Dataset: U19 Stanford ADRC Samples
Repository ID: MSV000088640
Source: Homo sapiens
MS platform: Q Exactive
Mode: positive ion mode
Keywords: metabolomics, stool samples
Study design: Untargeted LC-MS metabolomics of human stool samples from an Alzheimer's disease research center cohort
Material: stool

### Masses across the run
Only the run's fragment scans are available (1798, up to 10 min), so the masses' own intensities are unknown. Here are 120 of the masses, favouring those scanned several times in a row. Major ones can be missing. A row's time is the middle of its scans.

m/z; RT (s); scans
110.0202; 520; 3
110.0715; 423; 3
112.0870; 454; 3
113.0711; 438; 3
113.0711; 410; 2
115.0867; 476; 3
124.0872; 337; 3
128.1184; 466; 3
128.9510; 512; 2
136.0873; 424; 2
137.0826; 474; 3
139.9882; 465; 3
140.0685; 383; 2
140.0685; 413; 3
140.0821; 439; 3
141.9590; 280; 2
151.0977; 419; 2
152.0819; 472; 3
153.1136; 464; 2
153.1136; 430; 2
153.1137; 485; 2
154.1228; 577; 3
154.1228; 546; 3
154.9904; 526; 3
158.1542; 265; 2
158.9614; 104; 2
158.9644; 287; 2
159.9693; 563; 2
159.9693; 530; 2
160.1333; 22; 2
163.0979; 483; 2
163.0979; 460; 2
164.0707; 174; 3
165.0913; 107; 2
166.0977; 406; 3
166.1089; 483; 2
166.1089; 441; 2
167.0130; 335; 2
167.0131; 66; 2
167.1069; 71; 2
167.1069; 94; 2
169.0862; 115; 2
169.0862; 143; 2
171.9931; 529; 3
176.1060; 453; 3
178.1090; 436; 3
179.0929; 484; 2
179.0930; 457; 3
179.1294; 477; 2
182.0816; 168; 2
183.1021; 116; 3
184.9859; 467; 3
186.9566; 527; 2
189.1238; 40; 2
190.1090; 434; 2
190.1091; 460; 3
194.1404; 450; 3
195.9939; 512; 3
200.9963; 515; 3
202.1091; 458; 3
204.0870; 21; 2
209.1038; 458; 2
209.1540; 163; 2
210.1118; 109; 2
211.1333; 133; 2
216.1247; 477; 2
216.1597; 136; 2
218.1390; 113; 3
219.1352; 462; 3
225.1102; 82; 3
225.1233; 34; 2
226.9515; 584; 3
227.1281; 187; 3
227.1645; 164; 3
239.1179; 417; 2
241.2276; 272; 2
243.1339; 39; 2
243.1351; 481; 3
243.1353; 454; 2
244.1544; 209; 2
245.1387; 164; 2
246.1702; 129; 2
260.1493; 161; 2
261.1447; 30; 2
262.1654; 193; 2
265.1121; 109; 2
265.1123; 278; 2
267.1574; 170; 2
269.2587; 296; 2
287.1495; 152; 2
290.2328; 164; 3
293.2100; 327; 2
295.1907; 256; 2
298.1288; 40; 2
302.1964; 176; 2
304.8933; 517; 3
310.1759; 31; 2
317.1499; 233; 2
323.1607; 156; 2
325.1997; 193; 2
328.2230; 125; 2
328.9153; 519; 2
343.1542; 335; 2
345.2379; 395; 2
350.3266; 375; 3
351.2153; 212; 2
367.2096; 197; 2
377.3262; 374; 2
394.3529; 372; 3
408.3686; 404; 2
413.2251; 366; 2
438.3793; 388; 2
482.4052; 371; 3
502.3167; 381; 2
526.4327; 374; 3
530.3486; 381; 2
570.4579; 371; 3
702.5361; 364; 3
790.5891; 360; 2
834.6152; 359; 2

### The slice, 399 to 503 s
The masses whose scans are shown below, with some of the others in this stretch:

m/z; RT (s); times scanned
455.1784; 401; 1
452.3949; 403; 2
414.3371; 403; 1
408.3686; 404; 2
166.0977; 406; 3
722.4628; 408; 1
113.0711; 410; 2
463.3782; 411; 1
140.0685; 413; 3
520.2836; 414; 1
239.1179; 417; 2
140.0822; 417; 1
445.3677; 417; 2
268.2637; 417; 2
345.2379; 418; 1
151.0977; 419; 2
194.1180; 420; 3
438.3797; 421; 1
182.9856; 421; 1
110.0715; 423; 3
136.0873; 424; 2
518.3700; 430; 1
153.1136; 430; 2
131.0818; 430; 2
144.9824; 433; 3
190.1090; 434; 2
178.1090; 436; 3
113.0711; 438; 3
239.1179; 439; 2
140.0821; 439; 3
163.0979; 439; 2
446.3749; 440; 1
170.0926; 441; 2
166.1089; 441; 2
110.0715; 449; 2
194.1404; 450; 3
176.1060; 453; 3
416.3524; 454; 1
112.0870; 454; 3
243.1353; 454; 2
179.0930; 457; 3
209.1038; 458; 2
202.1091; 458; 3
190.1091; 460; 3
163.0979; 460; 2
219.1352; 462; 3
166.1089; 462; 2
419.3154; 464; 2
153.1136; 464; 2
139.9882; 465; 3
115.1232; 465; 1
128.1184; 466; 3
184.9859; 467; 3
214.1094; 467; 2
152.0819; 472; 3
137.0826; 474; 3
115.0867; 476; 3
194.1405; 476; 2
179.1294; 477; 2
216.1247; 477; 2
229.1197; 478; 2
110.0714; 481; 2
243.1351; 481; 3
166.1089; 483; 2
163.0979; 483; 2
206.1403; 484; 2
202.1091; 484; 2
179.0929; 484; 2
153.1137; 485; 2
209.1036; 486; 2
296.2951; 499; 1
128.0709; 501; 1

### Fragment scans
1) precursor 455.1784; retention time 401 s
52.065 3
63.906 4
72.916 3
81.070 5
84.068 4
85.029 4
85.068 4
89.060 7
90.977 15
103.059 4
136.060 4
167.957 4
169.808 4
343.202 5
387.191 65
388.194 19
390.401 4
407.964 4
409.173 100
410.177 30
Precursor loses CH2O2 to 409.173. Small ions: 89.060 C4H9O2+.

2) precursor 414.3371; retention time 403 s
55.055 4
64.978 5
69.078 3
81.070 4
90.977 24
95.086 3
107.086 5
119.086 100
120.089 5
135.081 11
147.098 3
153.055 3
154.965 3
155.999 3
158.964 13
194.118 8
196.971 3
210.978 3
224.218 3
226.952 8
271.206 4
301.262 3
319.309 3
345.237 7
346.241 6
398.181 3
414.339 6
The ion is C27H44NO2+. Estimated probability 0.99.
Assigned peaks:
- m/z 107.086 C8H11+
- m/z 119.086 C9H11+
- m/z 135.081 C9H11O+
- m/z 194.118 C11H16NO2+
- m/z 271.206 C19H27O+
- m/z 414.339 C27H44NO2+ precursor

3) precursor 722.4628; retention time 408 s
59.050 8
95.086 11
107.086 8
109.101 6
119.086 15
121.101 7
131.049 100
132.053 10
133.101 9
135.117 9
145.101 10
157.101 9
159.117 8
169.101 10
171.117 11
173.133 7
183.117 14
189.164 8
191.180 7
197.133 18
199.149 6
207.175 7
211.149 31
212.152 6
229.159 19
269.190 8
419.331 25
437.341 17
C43H64NO8+; most likely C43H60O8 as [M+NH4]+. No structure assigned. Estimated probability 0.99. Class: Prenol lipids.
Assigned peaks:
- m/z 59.050 C3H7O+
- m/z 95.086 C7H11+
- m/z 107.086 C8H11+
- m/z 109.101 C8H13+
- m/z 119.086 C9H11+
- m/z 121.101 C9H13+
- m/z 131.049 C9H7O+
- m/z 133.101 C10H13+
- m/z 135.117 C10H15+
- m/z 145.101 C11H13+
- m/z 157.101 C12H13+
- m/z 159.117 C12H15+
- m/z 169.101 C13H13+
- m/z 171.117 C13H15+
- m/z 173.133 C13H17+
- m/z 183.117 C14H15+
- m/z 189.164 C14H21+
- m/z 191.180 C14H23+
- m/z 197.133 C15H17+
- m/z 199.149 C15H19+
- m/z 207.175 C14H23O+
- m/z 211.149 C16H19+
- m/z 229.159 C16H21O+
- m/z 269.190 C19H25O+
- m/z 419.331 C30H43O+
- m/z 437.341 C30H45O2+

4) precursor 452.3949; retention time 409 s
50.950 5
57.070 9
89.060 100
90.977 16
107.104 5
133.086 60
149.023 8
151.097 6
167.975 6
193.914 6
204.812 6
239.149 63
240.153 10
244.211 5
Likely CCCCCCCCCCCCCCOCCOCCOCCOCCOCCO or a close isomer (C24H50O6, [M+NH4]+). Estimated probability 0.72. Class: Organooxygen compounds.
Assigned peaks:
- m/z 57.070 C4H9+
- m/z 151.097 C6H15O4+
- m/z 239.149 C10H23O6+

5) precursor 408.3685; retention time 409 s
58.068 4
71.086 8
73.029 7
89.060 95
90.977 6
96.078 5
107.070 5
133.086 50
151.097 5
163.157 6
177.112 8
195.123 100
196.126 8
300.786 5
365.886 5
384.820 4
[M+NH4]+ of C22H46O5; a weak lead is 2-[2-[2-(2-tetradecoxyethoxy)ethoxy]ethoxy]ethanol, CCCCCCCCCCCCCCOCCOCCOCCOCCO or something close to it. Estimated probability 0.63. Class: Organooxygen compounds.
Assigned peaks:
- m/z 71.086 C5H11+
- m/z 73.029 C3H5O2+
- m/z 107.070 C4H11O3+
- m/z 151.097 C6H15O4+
- m/z 195.123 C8H19O5+

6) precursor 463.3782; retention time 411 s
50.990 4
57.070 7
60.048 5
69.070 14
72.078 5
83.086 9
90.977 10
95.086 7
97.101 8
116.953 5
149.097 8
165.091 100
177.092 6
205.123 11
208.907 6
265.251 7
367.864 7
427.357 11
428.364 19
C29H51O4+; most likely C29H50O4 as [M+H]+. No structure assigned. Estimated probability 0.94. Class: Prenol lipids.
Assigned peaks:
- m/z 57.070 C4H9+
- m/z 69.070 C5H9+
- m/z 83.086 C6H11+
- m/z 95.086 C7H11+
- m/z 97.101 C7H13+
- m/z 149.097 C10H13O+
- m/z 165.091 C10H13O2+
- m/z 177.092 C11H13O2+
- m/z 205.123 C13H17O2+
- m/z 427.357 C29H47O2+ (2 H2O lost)
Possible structures for C29H50O4 [M+H]+ (probability):
- Cc1c(C)c2c(c(C)c1O)CCC(C)(CCCC(C)CCCC(C)(O)CCCC(C)(C)O)O2 (45%)
- Cc1c(C)c2c(c(C)c1O)CCC(C)(CCCC(C)CC(O)CC(C)CCCC(C)(C)O)O2 (7%)
- CC1=C(C)C(=O)C(CCC(C)(O)CCCC(C)CCCC(C)CCCC(C)CO)=C(C)C1=O (4%)
- none of these (44%)

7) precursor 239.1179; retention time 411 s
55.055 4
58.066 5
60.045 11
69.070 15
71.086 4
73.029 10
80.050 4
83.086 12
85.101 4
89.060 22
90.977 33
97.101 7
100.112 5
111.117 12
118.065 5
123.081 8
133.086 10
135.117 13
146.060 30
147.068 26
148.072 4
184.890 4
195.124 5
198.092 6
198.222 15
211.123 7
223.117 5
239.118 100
Best ion formula, uncertain: C15H15N2O+. The call may need more than this one scan.

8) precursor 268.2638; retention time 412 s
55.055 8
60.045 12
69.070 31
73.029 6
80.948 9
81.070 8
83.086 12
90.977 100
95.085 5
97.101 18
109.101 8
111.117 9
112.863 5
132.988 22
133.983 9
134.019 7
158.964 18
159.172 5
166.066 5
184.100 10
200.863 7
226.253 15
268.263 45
Best ion formula, uncertain: C17H34NO+.

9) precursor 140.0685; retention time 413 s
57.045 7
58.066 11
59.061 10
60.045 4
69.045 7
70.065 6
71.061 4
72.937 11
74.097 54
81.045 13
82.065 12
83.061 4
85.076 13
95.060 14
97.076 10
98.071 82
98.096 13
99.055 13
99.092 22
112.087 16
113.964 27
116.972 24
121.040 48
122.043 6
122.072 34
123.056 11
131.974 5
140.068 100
Small ions: 99.055 C4H7N2O+, 98.071 C4H8N3+, 95.060 C5H7N2+, 83.061 C4H7N2+, 81.045 C4H5N2+, 71.061 C3H7N2+, 70.065 C4H8N+, 69.045 C3H5N2+, 60.045 C2H6NO+, 59.061 C2H7N2+, 58.066 C3H8N+.

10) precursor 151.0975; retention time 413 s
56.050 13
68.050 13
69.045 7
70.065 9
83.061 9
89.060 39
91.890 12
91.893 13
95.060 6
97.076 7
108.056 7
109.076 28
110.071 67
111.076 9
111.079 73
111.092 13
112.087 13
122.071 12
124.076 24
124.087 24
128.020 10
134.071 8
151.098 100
Best ion formula, uncertain: C7H11N4+. Estimated probability 0.87.
Assigned peaks:
- m/z 56.050 C3H6N+ (C4H5N3 lost)
- m/z 68.050 C4H6N+ (C3H5N3 lost)
- m/z 69.045 C3H5N2+ (C4H6N2 lost)
- m/z 70.065 C4H8N+ (C3H3N3 lost)
- m/z 83.061 C4H7N2+ (C3H4N2 lost)
- m/z 95.060 C5H7N2+ (C2H4N2 lost)
- m/z 97.076 C5H9N2+ (C2H2N2 lost)
- m/z 108.056 C5H6N3+ (C2H5N lost)
- m/z 109.076 C6H9N2+ (CH2N2 lost)
- m/z 110.071 C5H8N3+ (C2H3N lost)
- m/z 111.092 C6H11N2+ (CN2 lost)
- m/z 112.087 C5H10N3+ (C2HN lost)
- m/z 122.071 C6H8N3+ (CH3N lost)
- m/z 124.087 C6H10N3+ (HCN lost)
- m/z 134.071 C7H8N3+ (NH3 lost)
- m/z 151.098 C7H11N4+ precursor

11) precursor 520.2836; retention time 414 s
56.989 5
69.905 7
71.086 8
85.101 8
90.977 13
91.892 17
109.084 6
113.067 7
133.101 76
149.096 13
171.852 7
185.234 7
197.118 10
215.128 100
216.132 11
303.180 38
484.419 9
Small ions: 149.096 C10H13O+, 133.101 C10H13+, 85.101 C6H13+, 71.086 C5H11+. Formula candidates: C23H48NNaO6PS+ 0.11.

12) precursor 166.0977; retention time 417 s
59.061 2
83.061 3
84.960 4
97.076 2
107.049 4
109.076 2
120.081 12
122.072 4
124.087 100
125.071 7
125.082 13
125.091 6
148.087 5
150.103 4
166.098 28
C8H12N3O+; most likely C8H11N3O as [M+H]+. No structure assigned. Estimated probability 0.88.
Assigned peaks:
- m/z 124.087 C6H10N3+ (C2H2O lost)
- m/z 125.071 C6H9N2O+ (C2H3N lost)
- m/z 148.087 C8H10N3+ (H2O lost)
- m/z 166.098 C8H12N3O+ precursor
Possible structures for C8H11N3O [M+H]+ (probability):
- N-(2,5-dimethylpyrimidin-4-yl)acetamide, CC(=O)Nc1nc(C)ncc1C (in silico) (9%)
- CC(=O)Nc1cnc(C)nc1C (in silico) (4%)
- CC(=O)Nc1nc(C)cnc1C (in silico) (4%)
- none of these (83%)

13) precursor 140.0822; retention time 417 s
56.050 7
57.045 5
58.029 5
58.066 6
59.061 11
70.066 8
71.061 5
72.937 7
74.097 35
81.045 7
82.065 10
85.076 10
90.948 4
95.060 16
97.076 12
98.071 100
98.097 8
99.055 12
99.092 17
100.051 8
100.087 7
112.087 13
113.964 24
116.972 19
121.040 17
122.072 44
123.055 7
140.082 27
C6H10N3O+; most likely C6H9N3O as [M+H]+. No structure assigned. Estimated probability 0.89.
Assigned peaks:
- m/z 56.050 C3H6N+ (C3H4N2O lost)
- m/z 57.045 C2H5N2+ (C4H5NO lost)
- m/z 58.029 C2H4NO+ (C4H6N2 lost)
- m/z 58.066 C3H8N+ (C3H2N2O lost)
- m/z 59.061 C2H7N2+ (C4H3NO lost)
- m/z 70.066 C4H8N+ (C2H2N2O lost)
- m/z 71.061 C3H7N2+ (C3H3NO lost)
- m/z 81.045 C4H5N2+ (C2H5NO lost)
- m/z 82.065 C5H8N+ (CH2N2O lost)
- m/z 85.076 C4H9N2+ (C2HNO lost)
- m/z 95.060 C5H7N2+ (CH3NO lost)
- m/z 97.076 C5H9N2+ (HNCO lost)
- m/z 98.071 C4H8N3+ (C2H2O lost)
- m/z 99.055 C4H7N2O+ (C2H3N lost)
- m/z 100.051 C3H6N3O+ (C3H4 lost)
- m/z 112.087 C5H10N3+ (CO lost)
- m/z 122.072 C6H8N3+ (H2O lost)
- m/z 123.055 C6H7N2O+ (NH3 lost)
- m/z 140.082 C6H10N3O+ precursor

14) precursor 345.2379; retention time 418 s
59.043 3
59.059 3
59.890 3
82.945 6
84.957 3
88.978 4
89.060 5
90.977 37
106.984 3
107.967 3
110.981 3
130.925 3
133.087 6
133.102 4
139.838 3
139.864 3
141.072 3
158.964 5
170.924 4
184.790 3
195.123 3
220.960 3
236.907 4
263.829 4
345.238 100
Small ions: 133.102 C10H13+, 133.087 C6H13O3+, 89.060 C4H9O2+. Possible markers: 133.087 (polyethylene glycol unit).

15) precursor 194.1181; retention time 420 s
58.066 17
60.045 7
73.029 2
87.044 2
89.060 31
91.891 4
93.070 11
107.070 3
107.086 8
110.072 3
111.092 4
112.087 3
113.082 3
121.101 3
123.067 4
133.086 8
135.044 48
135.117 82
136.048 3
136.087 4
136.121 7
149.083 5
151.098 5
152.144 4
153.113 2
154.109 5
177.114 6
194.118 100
Best ion formula, uncertain: C11H16NO2+. This scan alone may not settle the call. Estimated probability 0.77.
Assigned peaks:
- m/z 58.066 C3H8N+
- m/z 60.045 C2H6NO+
- m/z 93.070 C7H9+
- m/z 107.086 C8H11+ (C3H5NO2 lost)
- m/z 135.044 C8H7O2+ (C3H9N lost)
- m/z 135.117 C10H15+ (CHNO2 lost)
- m/z 194.118 C11H16NO2+ precursor
Possible structures (probability):
- (3-carboxyphenyl)methyl-trimethylazanium, C[N+](C)(C)Cc1cccc(C(=O)O)c1 as [M]+ (24%)
- (4-carboxyphenyl)methyl-trimethylazanium, C[N+](C)(C)Cc1ccc(C(=O)O)cc1 as [M]+ (13%)
- 1,3-Benzodioxolylbutanamine, CCC(N)Cc1ccc2c(c1)OCO2 as [M+H]+ (5%)
- none of these (58%)

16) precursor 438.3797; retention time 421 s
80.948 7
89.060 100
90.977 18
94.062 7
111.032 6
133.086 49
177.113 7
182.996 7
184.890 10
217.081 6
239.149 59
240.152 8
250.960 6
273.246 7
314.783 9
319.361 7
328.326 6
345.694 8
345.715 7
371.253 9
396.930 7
C23H52NO6+; most likely C23H48O6 as [M+NH4]+. No structure assigned. Estimated probability 0.90. Class: Organooxygen compounds. This scan alone may not settle the call.
Assigned peaks:
- m/z 239.149 C10H23O6+
Possible structures for C23H48O6 [M+NH4]+ (probability):
- 2-[2-[2-[2-(2-tridecoxyethoxy)ethoxy]ethoxy]ethoxy]ethanol, CCCCCCCCCCCCCOCCOCCOCCOCCOCCO (39%)
- none of these (61%)

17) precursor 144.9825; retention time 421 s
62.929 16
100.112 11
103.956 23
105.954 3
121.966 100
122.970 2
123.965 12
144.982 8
Likely inorganic or metal-containing ion. Estimated probability 0.80.

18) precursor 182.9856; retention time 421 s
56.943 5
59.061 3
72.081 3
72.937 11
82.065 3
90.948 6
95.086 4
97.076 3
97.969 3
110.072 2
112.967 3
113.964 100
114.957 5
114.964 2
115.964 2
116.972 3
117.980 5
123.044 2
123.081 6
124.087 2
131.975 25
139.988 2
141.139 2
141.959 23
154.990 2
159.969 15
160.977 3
Likely inorganic or metal-containing ion. Estimated probability 0.80.

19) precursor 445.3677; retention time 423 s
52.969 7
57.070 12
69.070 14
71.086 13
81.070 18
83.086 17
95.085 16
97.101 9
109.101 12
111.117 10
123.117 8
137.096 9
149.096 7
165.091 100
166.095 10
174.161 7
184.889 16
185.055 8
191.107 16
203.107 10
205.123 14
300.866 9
C29H49O3+; most likely C29H48O3 as [M+H]+. No structure assigned. Estimated probability 0.72. Class: Prenol lipids.
Assigned peaks:
- m/z 57.070 C4H9+
- m/z 69.070 C5H9+
- m/z 71.086 C5H11+
- m/z 81.070 C6H9+
- m/z 83.086 C6H11+
- m/z 95.085 C7H11+
- m/z 97.101 C7H13+
- m/z 109.101 C8H13+
- m/z 111.117 C8H15+
- m/z 123.117 C9H15+
- m/z 137.096 C9H13O+
- m/z 149.096 C10H13O+
- m/z 165.091 C10H13O2+
- m/z 191.107 C12H15O2+
- m/z 203.107 C13H15O2+
- m/z 205.123 C13H17O2+
Possible structures for C29H48O3 [M+H]+ (probability):
- Cc1c(C)c2c(c(C)c1O)CC(=O)C(C)(CCCC(C)CCCC(C)CCCC(C)C)O2 (13%)
- Cc1c(C)c2c(c(C)c1O)CCC(C)(CCCC(C)CCCC(C)CCCC1(C)CO1)O2 (in silico) (3%)
- none of these (84%)

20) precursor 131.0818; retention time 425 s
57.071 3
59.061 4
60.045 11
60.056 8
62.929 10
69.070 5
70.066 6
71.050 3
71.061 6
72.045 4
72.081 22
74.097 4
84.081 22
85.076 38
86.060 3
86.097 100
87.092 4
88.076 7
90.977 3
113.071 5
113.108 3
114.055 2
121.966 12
C5H11N2O2+; most likely C5H10N2O2 as [M+H]+. No structure assigned.

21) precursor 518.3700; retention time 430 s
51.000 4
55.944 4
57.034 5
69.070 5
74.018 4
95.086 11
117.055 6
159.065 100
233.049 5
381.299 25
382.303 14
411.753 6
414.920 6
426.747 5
C27H52NO8+; most likely C27H48O8 as [M+NH4]+. No structure assigned. Estimated probability 0.94.
Assigned peaks:
- m/z 57.034 C3H5O+
- m/z 69.070 C5H9+
- m/z 95.086 C7H11+
- m/z 117.055 C5H9O3+
- m/z 159.065 C7H11O4+
- m/z 381.299 C23H41O4+
Possible structures for C27H48O8 [M+NH4]+ (probability):
- 2,3-diacetyloxypropyl 12-acetyloxyoctadecanoate, CCCCCCC(CCCCCCCCCCC(=O)OCC(COC(C)=O)OC(C)=O)OC(C)=O (45%)
- 1,3-diacetyloxypropan-2-yl 12-acetyloxyoctadecanoate, CCCCCCC(CCCCCCCCCCC(=O)OC(COC(C)=O)COC(C)=O)OC(C)=O (7%)
- CCCCCCCC(CCCCCCCCCC(=O)OCC(COC(C)=O)OC(C)=O)OC(C)=O (6%)
- 2,3-diacetyloxypropyl 9-acetyloxyoctadecanoate, CCCCCCCCCC(CCCCCCCC(=O)OCC(COC(C)=O)OC(C)=O)OC(C)=O (4%)
- 1,3-diacetyloxypropan-2-yl 10-acetyloxyoctadecanoate, CCCCCCCCC(CCCCCCCCC(=O)OC(COC(C)=O)COC(C)=O)OC(C)=O (3%)
- none of these (35%)

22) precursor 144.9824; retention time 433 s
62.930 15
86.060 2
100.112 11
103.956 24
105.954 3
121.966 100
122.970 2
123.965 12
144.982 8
Likely inorganic or metal-containing ion. Estimated probability 0.80.

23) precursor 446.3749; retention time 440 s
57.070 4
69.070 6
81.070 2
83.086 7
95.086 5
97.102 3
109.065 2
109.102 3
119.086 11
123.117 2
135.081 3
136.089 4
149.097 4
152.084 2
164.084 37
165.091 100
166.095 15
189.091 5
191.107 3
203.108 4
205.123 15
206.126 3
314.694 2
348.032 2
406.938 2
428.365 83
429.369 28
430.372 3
Level 4: C27H47N3O2 | [M+H]+.
Assigned peaks:
- m/z 69.070 C5H9+
- m/z 83.086 C6H11+
- m/z 95.086 C7H11+
- m/z 119.086 C9H11+
- m/z 164.084 C10H12O2+•
- m/z 165.091 C10H13O2+
- m/z 189.091 C12H13O2+
- m/z 205.123 C13H17O2+
- m/z 428.365 C27H46N3O+ (H2O lost)

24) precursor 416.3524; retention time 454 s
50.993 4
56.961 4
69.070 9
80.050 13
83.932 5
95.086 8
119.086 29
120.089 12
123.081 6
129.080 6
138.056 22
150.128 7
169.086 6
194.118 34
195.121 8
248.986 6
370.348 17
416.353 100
C27H46NO2+; most likely C27H45NO2 as [M+H]+. No structure assigned. Estimated probability 0.82.
Assigned peaks:
- m/z 69.070 C5H9+
- m/z 80.050 C5H6N+
- m/z 95.086 C7H11+
- m/z 119.086 C9H11+
- m/z 123.081 C8H11O+
- m/z 138.056 C7H8NO2+
- m/z 150.128 C10H16N+
- m/z 194.118 C11H16NO2+
- m/z 370.348 C26H44N+ (CH2O2 lost)
- m/z 416.353 C27H46NO2+ precursor

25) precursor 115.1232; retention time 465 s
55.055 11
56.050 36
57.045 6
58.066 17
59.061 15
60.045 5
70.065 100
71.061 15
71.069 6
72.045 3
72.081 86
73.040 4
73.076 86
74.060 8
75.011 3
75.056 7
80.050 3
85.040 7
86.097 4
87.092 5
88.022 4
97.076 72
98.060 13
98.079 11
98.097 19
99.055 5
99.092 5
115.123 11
C6H15N2+; most likely C6H14N2 as [M+H]+. No structure assigned. Estimated probability 0.95.
Assigned peaks:
- m/z 55.055 C4H7+ (C2H8N2 lost)
- m/z 56.050 C3H6N+ (C3H9N lost)
- m/z 57.045 C2H5N2+ (C4H10 lost)
- m/z 58.066 C3H8N+ (C3H7N lost)
- m/z 59.061 C2H7N2+ (C4H8 lost)
- m/z 70.065 C4H8N+ (C2H7N lost)
- m/z 71.061 C3H7N2+ (C3H8 lost)
- m/z 72.081 C4H10N+ (C2H5N lost)
- m/z 73.076 C3H9N2+ (C3H6 lost)
- m/z 86.097 C5H12N+ (CH3N lost)
- m/z 87.092 C4H11N2+ (C2H4 lost)
- m/z 98.097 C6H12N+ (NH3 lost)
- m/z 99.092 C5H11N2+ (CH4 lost)
- m/z 115.123 C6H15N2+ precursor

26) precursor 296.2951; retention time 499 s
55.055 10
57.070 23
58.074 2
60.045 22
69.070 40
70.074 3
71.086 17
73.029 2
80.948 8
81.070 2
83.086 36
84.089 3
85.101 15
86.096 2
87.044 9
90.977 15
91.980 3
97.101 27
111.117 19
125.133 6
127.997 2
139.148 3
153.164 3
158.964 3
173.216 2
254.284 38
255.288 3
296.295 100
The ion is C19H38NO+. Estimated probability 1.00.
Assigned peaks:
- m/z 55.055 C4H7+
- m/z 57.070 C4H9+
- m/z 60.045 C2H6NO+
- m/z 69.070 C5H9+
- m/z 71.086 C5H11+
- m/z 81.070 C6H9+
- m/z 83.086 C6H11+
- m/z 85.101 C6H13+
- m/z 86.096 C5H12N+
- m/z 97.101 C7H13+
- m/z 111.117 C8H15+
- m/z 125.133 C9H17+
- m/z 139.148 C10H19+
- m/z 153.164 C11H21+
- m/z 254.284 C17H36N+ (C2H2O lost)
- m/z 296.295 C19H38NO+ precursor

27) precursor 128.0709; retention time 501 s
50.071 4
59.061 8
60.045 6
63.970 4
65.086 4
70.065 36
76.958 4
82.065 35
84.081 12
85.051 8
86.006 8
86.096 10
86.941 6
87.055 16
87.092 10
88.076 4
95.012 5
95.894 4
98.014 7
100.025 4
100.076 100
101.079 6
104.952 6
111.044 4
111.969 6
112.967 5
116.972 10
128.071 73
C6H10NO2+; most likely C6H9NO2 as [M+H]+. No structure assigned. Estimated probability 0.76.
Assigned peaks:
- m/z 60.045 C2H6NO+ (C4H4O lost)
- m/z 70.065 C4H8N+ (C2H2O2 lost)
- m/z 82.065 C5H8N+ (CH2O2 lost)
- m/z 84.081 C5H10N+ (CO2 lost)
- m/z 100.076 C5H10NO+ (CO lost)
- m/z 111.044 C6H7O2+ (NH3 lost)
- m/z 128.071 C6H10NO2+ precursor

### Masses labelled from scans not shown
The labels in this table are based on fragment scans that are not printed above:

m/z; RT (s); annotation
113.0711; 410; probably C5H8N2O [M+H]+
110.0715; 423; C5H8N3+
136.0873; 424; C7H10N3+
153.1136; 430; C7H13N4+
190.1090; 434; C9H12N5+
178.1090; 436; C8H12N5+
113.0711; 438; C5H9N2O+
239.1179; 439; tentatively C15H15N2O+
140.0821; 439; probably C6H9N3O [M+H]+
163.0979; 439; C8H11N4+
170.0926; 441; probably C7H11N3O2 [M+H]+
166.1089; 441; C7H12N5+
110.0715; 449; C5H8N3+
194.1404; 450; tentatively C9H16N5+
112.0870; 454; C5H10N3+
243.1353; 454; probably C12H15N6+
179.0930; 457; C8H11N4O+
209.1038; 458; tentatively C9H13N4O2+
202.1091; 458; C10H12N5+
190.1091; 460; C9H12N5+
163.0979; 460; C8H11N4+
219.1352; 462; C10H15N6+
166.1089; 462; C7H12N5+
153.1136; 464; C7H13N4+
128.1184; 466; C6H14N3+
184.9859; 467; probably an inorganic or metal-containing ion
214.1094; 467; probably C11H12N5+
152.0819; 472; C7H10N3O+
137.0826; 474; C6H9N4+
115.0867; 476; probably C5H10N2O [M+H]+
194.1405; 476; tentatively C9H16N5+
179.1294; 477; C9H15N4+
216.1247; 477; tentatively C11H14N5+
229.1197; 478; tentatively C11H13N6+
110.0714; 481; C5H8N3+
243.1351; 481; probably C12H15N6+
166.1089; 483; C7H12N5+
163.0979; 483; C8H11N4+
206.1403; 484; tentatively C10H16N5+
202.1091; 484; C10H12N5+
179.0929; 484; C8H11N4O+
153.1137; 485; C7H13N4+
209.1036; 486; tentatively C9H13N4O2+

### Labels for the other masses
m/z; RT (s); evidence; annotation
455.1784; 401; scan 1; unknown
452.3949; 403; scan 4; likely CCCCCCCCCCCCCCOCCOCCOCCOCCOCCO or an isomer, C24H50O6 [M+NH4]+, usually a lab contaminant
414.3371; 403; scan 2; C27H44NO2+
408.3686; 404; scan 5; tentatively 2-[2-[2-(2-tetradecoxyethoxy)ethoxy]ethoxy]ethanol or an isomer, C22H46O5 [M+NH4]+, usually a lab contaminant
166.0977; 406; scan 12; probably C8H11N3O [M+H]+
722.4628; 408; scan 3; probably C43H60O8 [M+NH4]+
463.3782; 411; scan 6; probably C29H50O4 [M+H]+
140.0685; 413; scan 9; unknown
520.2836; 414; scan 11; unknown
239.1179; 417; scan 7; tentatively C15H15N2O+
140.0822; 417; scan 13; probably C6H9N3O [M+H]+
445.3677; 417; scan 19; probably C29H48O3 [M+H]+
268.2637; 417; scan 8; tentatively C17H34NO+
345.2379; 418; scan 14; unknown
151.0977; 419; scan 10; tentatively C7H11N4+
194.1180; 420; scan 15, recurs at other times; tentatively C11H16NO2+ (perhaps background, or a peak's tail)
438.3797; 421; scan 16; probably C23H48O6 [M+NH4]+, in a PEG-type series, so probably a contaminant
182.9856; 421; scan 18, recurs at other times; probably an inorganic or metal-containing ion (perhaps background, or a peak's tail)
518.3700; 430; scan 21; probably C27H48O8 [M+NH4]+
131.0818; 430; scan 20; probably C5H10N2O2 [M+H]+
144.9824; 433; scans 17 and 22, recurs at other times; probably an inorganic or metal-containing ion (perhaps background, or a peak's tail)
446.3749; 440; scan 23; probably C27H47N3O2 [M+H]+
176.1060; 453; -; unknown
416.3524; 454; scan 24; probably C27H45NO2 [M+H]+
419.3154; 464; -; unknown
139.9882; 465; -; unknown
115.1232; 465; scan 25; probably C6H14N2 [M+H]+
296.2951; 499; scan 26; C19H38NO+
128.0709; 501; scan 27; probably C6H9NO2 [M+H]+